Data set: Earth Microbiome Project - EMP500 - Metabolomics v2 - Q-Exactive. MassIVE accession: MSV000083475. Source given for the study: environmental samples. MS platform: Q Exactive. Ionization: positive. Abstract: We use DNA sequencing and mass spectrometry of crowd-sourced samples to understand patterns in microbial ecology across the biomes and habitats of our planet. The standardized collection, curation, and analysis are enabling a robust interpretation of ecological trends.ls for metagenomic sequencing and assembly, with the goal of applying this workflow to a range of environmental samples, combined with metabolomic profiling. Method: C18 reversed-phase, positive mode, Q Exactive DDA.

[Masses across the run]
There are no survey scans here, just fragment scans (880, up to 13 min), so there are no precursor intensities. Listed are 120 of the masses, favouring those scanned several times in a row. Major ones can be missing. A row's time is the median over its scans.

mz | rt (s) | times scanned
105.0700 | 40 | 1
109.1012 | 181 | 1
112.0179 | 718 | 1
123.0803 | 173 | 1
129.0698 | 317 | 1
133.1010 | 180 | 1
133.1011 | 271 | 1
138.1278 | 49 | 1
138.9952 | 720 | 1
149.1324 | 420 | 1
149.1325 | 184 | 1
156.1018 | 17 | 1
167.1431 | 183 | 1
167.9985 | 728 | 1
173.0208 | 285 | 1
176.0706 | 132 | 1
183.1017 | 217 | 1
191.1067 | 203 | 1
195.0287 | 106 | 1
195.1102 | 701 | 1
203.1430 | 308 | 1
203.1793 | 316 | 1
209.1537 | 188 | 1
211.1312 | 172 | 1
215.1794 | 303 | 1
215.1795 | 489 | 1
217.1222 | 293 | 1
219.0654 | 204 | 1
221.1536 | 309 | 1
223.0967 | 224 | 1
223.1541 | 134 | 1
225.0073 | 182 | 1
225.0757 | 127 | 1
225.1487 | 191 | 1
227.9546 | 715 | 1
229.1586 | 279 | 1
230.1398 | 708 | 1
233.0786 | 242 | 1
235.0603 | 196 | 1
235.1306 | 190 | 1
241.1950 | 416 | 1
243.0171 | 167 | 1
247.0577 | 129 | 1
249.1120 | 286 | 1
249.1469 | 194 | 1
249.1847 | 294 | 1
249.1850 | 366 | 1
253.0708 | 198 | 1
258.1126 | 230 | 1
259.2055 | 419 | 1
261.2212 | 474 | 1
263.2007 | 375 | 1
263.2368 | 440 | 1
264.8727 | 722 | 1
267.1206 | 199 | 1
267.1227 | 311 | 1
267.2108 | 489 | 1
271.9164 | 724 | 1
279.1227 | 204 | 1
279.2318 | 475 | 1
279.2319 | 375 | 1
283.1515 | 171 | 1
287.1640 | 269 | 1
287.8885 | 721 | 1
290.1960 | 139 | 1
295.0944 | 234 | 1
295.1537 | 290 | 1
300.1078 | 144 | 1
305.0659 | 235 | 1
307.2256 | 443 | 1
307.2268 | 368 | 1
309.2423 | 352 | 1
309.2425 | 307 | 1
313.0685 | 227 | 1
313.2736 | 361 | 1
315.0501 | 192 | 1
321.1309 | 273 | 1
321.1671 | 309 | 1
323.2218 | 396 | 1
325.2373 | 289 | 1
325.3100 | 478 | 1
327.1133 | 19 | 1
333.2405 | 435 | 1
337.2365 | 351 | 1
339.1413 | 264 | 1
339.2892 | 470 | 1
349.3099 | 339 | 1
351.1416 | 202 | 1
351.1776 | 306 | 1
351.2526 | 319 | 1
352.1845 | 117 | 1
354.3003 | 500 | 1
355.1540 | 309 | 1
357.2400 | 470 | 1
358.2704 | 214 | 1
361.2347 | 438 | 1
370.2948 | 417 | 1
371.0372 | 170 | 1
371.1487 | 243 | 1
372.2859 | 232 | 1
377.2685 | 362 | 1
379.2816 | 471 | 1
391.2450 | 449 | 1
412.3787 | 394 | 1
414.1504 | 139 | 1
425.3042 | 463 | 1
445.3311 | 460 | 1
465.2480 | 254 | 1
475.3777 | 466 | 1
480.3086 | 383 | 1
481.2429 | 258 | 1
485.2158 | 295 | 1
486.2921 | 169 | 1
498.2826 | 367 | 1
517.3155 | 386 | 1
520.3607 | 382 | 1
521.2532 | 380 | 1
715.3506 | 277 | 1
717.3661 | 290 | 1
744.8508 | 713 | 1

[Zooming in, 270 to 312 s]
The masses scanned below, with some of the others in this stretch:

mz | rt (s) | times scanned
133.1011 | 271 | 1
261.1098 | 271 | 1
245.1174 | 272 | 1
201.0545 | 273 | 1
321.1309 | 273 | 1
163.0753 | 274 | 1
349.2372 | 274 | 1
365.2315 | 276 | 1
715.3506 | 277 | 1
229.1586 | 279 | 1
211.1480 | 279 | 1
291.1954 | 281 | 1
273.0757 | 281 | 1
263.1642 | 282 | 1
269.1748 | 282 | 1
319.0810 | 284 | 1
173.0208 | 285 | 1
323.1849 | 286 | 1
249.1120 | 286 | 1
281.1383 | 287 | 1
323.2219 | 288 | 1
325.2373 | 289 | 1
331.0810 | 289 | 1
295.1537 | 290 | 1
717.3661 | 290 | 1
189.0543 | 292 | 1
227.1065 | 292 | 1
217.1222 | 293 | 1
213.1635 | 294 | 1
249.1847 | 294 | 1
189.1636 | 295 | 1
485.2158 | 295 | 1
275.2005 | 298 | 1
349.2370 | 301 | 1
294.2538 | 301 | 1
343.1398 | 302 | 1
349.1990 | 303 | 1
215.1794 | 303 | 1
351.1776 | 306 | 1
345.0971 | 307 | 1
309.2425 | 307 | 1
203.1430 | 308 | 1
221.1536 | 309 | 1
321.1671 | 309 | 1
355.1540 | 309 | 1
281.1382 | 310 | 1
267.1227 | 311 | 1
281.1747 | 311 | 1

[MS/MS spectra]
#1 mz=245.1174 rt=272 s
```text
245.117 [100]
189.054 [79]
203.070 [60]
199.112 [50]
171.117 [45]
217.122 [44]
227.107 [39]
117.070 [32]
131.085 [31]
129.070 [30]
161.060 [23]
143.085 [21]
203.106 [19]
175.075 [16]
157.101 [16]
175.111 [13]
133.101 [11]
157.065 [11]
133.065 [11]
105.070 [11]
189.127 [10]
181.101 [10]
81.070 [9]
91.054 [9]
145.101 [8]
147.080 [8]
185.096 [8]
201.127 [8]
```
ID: The ion is C15H17O3+. Estimated probability 1.00.

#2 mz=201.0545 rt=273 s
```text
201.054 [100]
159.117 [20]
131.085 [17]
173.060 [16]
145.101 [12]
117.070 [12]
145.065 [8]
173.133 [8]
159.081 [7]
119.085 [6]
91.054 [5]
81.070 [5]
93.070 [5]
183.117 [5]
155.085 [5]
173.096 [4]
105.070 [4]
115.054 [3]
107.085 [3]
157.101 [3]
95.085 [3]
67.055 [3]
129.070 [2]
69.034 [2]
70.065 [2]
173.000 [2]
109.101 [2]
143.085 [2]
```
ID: Precursor loses CO to 173.060, C3H2O3 to 115.054. Small ions: 129.070 C10H9+, 115.054 C9H7+, 91.054 C7H7+, 69.034 C4H5O+, 67.055 C5H7+. Often a marker: 91.054 (benzyl or tropylium); isomers are possible.

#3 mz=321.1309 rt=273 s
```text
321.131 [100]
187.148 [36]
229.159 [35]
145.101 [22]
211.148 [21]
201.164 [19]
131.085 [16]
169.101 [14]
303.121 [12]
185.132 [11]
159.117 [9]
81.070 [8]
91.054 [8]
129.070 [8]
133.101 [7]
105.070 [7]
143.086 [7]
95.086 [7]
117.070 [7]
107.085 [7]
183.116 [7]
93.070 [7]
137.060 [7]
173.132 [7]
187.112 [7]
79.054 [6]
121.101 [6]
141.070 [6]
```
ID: Precursor loses H2O to 303.121. Small ions: 169.101 C13H13+, 159.117 C12H15+, 145.101 C11H13+, 131.085 C10H11+, 81.070 C6H9+. Candidate ion formulas, none certain: C21H21OS+ 0.89.

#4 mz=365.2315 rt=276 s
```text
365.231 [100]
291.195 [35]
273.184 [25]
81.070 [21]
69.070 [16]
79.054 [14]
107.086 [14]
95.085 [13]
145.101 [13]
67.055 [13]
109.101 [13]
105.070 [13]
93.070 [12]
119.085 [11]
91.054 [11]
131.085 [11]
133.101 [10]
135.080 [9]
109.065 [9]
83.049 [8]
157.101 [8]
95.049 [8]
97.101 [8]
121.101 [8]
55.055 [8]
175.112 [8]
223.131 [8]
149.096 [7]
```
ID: The ion is C21H33O5+. Estimated probability 0.99.

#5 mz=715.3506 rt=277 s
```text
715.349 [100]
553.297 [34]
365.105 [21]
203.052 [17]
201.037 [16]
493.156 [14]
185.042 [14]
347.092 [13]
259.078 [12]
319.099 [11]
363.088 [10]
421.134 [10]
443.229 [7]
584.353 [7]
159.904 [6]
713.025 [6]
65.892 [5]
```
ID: Ion C33H56NaO15+, likely [M+Na]+ of C33H56O15; structure open. Estimated probability 0.94.

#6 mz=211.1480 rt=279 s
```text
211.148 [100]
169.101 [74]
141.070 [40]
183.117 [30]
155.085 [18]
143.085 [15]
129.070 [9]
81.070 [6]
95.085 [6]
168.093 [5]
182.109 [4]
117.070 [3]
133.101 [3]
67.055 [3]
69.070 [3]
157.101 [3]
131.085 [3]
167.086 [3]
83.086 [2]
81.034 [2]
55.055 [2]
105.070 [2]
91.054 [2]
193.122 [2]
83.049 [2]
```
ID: The ion is C16H19+. Estimated probability 0.99.

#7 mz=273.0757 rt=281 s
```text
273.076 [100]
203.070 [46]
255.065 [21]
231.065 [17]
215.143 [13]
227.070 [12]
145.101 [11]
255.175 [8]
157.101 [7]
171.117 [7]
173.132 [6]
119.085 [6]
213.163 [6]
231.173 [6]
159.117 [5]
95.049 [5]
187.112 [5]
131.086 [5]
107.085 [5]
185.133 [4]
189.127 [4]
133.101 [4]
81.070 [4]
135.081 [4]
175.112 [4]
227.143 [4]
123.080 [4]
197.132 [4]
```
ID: The ion is C15H13O5+. Estimated probability 0.99.

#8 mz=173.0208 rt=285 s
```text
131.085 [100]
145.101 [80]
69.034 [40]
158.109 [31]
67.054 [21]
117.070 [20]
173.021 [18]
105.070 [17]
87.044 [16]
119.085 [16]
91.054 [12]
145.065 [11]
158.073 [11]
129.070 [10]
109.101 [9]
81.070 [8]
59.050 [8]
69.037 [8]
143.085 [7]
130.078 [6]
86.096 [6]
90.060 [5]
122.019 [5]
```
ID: Small ions: 69.034 C4H5O+, 59.050 C3H7O+.

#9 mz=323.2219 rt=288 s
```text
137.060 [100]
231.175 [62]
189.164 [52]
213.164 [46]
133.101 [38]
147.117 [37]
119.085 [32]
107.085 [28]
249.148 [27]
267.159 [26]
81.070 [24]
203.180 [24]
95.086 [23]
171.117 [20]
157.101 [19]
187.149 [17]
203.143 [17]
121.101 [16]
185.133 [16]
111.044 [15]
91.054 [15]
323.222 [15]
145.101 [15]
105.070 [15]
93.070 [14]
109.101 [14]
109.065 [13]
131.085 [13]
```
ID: Precursor loses C4H8 to 267.159. Ion C19H31O4+, likely [M+H]+ of C19H30O4; structure open. Estimated probability 0.89.

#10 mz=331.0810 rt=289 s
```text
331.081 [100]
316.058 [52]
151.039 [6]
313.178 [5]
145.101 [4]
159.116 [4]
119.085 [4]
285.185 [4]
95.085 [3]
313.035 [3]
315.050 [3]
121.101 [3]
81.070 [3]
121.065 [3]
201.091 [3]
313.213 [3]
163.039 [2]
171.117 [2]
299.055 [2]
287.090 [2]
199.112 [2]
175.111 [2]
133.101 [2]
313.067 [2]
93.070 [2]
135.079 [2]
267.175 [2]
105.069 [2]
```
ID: The ion is C17H15O7+. Estimated probability 1.00.

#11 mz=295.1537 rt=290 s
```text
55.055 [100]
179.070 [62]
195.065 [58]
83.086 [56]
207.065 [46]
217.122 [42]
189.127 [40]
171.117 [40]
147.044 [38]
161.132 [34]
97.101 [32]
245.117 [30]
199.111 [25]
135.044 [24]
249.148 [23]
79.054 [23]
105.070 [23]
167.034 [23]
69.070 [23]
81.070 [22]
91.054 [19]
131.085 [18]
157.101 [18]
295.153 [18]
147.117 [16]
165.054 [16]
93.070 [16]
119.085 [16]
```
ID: The ion is C16H23O5+. Estimated probability 1.00.

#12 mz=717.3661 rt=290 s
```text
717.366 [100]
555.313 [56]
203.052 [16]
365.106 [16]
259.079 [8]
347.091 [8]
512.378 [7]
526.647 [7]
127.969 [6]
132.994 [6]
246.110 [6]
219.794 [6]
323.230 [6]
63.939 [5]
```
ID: Precursor loses C6H10O5 to 555.313. Best ion formula, uncertain: C33H58NaO15+. Estimated probability 0.65.

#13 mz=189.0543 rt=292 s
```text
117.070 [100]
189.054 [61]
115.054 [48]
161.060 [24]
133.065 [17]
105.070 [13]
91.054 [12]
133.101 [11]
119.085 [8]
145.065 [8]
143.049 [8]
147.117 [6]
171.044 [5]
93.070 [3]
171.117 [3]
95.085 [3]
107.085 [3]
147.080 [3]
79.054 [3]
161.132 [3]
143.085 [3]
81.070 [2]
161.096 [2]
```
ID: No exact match. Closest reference: 6-Methylcoumarin, Cc1ccc2oc(=O)ccc2c1 ([M+H]+ 161.0597), shifted by +27.9949 (+CO). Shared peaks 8, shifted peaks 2. That gives C11H8O3 ([M+H]+). The link is tentative.

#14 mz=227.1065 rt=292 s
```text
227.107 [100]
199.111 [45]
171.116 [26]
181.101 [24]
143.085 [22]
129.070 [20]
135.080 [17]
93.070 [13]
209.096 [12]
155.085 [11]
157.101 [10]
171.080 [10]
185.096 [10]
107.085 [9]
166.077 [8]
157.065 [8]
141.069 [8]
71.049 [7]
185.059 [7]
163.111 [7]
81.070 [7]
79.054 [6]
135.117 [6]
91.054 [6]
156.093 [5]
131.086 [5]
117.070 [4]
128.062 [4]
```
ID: The ion is C15H15O2+. Estimated probability 1.00.

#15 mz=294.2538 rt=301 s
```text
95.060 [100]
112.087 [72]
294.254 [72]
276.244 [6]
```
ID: Ion C17H32N3O+, likely [M+H]+ of C17H31N3O; structure open. Estimated probability 0.98. Likely class: Fatty Acyls.

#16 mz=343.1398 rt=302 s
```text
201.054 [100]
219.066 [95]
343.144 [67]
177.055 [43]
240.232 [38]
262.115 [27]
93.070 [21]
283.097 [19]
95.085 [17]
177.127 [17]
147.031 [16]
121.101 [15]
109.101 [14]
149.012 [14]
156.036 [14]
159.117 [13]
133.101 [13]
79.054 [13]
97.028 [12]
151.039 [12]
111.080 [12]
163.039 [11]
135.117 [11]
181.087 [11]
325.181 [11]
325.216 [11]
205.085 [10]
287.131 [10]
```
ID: Small ions: 133.101 C10H13+, 109.101 C8H13+, 95.085 C7H11+, 93.070 C7H9+, 79.054 C6H7+. Candidate ion formulas, none certain: C17H19N4O4+ 0.56. If right, neutral C17H18N4O4, [M+H]+.

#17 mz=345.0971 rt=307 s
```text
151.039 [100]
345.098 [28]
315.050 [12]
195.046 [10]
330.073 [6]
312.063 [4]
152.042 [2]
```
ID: Best ion formula, uncertain: C18H17O7+. Estimated probability 0.72.

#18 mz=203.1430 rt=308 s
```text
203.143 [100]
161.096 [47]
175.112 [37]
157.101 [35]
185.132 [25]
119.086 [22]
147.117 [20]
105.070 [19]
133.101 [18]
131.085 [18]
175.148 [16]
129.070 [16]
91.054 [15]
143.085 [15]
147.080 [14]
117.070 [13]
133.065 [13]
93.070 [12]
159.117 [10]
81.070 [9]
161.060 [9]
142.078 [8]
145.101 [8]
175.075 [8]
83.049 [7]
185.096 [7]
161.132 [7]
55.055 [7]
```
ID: The ion is C14H19O+. Estimated probability 1.00.

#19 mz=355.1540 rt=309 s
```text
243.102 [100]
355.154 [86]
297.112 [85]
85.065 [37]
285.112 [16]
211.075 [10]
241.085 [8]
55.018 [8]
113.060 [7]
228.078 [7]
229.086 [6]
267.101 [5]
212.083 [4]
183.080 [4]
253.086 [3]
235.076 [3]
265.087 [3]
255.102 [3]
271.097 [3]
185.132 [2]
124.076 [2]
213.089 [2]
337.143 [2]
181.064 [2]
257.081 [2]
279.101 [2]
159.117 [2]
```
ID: The ion is C21H23O5+. Estimated probability 0.91.

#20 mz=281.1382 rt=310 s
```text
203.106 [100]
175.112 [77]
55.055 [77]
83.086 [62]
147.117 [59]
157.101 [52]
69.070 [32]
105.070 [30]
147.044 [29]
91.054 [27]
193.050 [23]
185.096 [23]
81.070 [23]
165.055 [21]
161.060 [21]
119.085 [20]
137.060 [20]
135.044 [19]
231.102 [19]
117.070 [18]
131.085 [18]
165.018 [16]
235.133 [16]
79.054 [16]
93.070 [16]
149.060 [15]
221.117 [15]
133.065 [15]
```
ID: Ion C15H21O5+, likely [M+H]+ of C15H20O5; structure open. Estimated probability 0.76.

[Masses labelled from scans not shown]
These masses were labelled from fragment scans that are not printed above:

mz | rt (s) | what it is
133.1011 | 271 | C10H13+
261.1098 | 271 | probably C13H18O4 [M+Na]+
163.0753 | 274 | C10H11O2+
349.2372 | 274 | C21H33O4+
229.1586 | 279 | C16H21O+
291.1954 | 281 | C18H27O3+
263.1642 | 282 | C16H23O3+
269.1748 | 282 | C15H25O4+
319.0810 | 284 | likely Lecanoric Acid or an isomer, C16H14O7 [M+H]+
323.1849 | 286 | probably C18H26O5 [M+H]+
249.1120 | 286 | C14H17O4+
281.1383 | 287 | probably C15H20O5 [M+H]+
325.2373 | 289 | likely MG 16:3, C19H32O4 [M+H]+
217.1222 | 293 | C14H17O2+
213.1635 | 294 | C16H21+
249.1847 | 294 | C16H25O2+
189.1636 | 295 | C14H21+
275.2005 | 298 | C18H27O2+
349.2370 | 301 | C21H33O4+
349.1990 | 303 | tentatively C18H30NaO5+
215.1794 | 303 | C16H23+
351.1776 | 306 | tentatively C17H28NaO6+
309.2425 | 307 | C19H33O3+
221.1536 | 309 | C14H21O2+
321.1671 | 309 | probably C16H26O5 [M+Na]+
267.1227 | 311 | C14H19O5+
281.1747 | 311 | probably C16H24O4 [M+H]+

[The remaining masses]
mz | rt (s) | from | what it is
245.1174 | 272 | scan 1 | C15H17O3+
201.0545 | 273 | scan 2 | unknown
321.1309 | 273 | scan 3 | unknown
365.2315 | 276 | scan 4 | C21H33O5+
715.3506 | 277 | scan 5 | probably C33H56O15 [M+Na]+
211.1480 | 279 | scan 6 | C16H19+
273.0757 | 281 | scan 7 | C15H13O5+
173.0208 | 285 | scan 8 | unknown
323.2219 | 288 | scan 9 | probably C19H30O4 [M+H]+
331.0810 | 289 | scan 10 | C17H15O7+
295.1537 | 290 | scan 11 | C16H23O5+
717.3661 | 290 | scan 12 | tentatively C33H58NaO15+
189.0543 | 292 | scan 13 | probably C11H8O3 [M+H]+
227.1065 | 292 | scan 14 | C15H15O2+
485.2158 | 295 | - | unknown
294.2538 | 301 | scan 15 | probably C17H31N3O [M+H]+
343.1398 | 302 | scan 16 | unknown
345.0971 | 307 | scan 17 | tentatively C18H17O7+
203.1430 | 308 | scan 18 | C14H19O+
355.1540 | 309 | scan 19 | C21H23O5+
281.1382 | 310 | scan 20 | probably C15H20O5 [M+H]+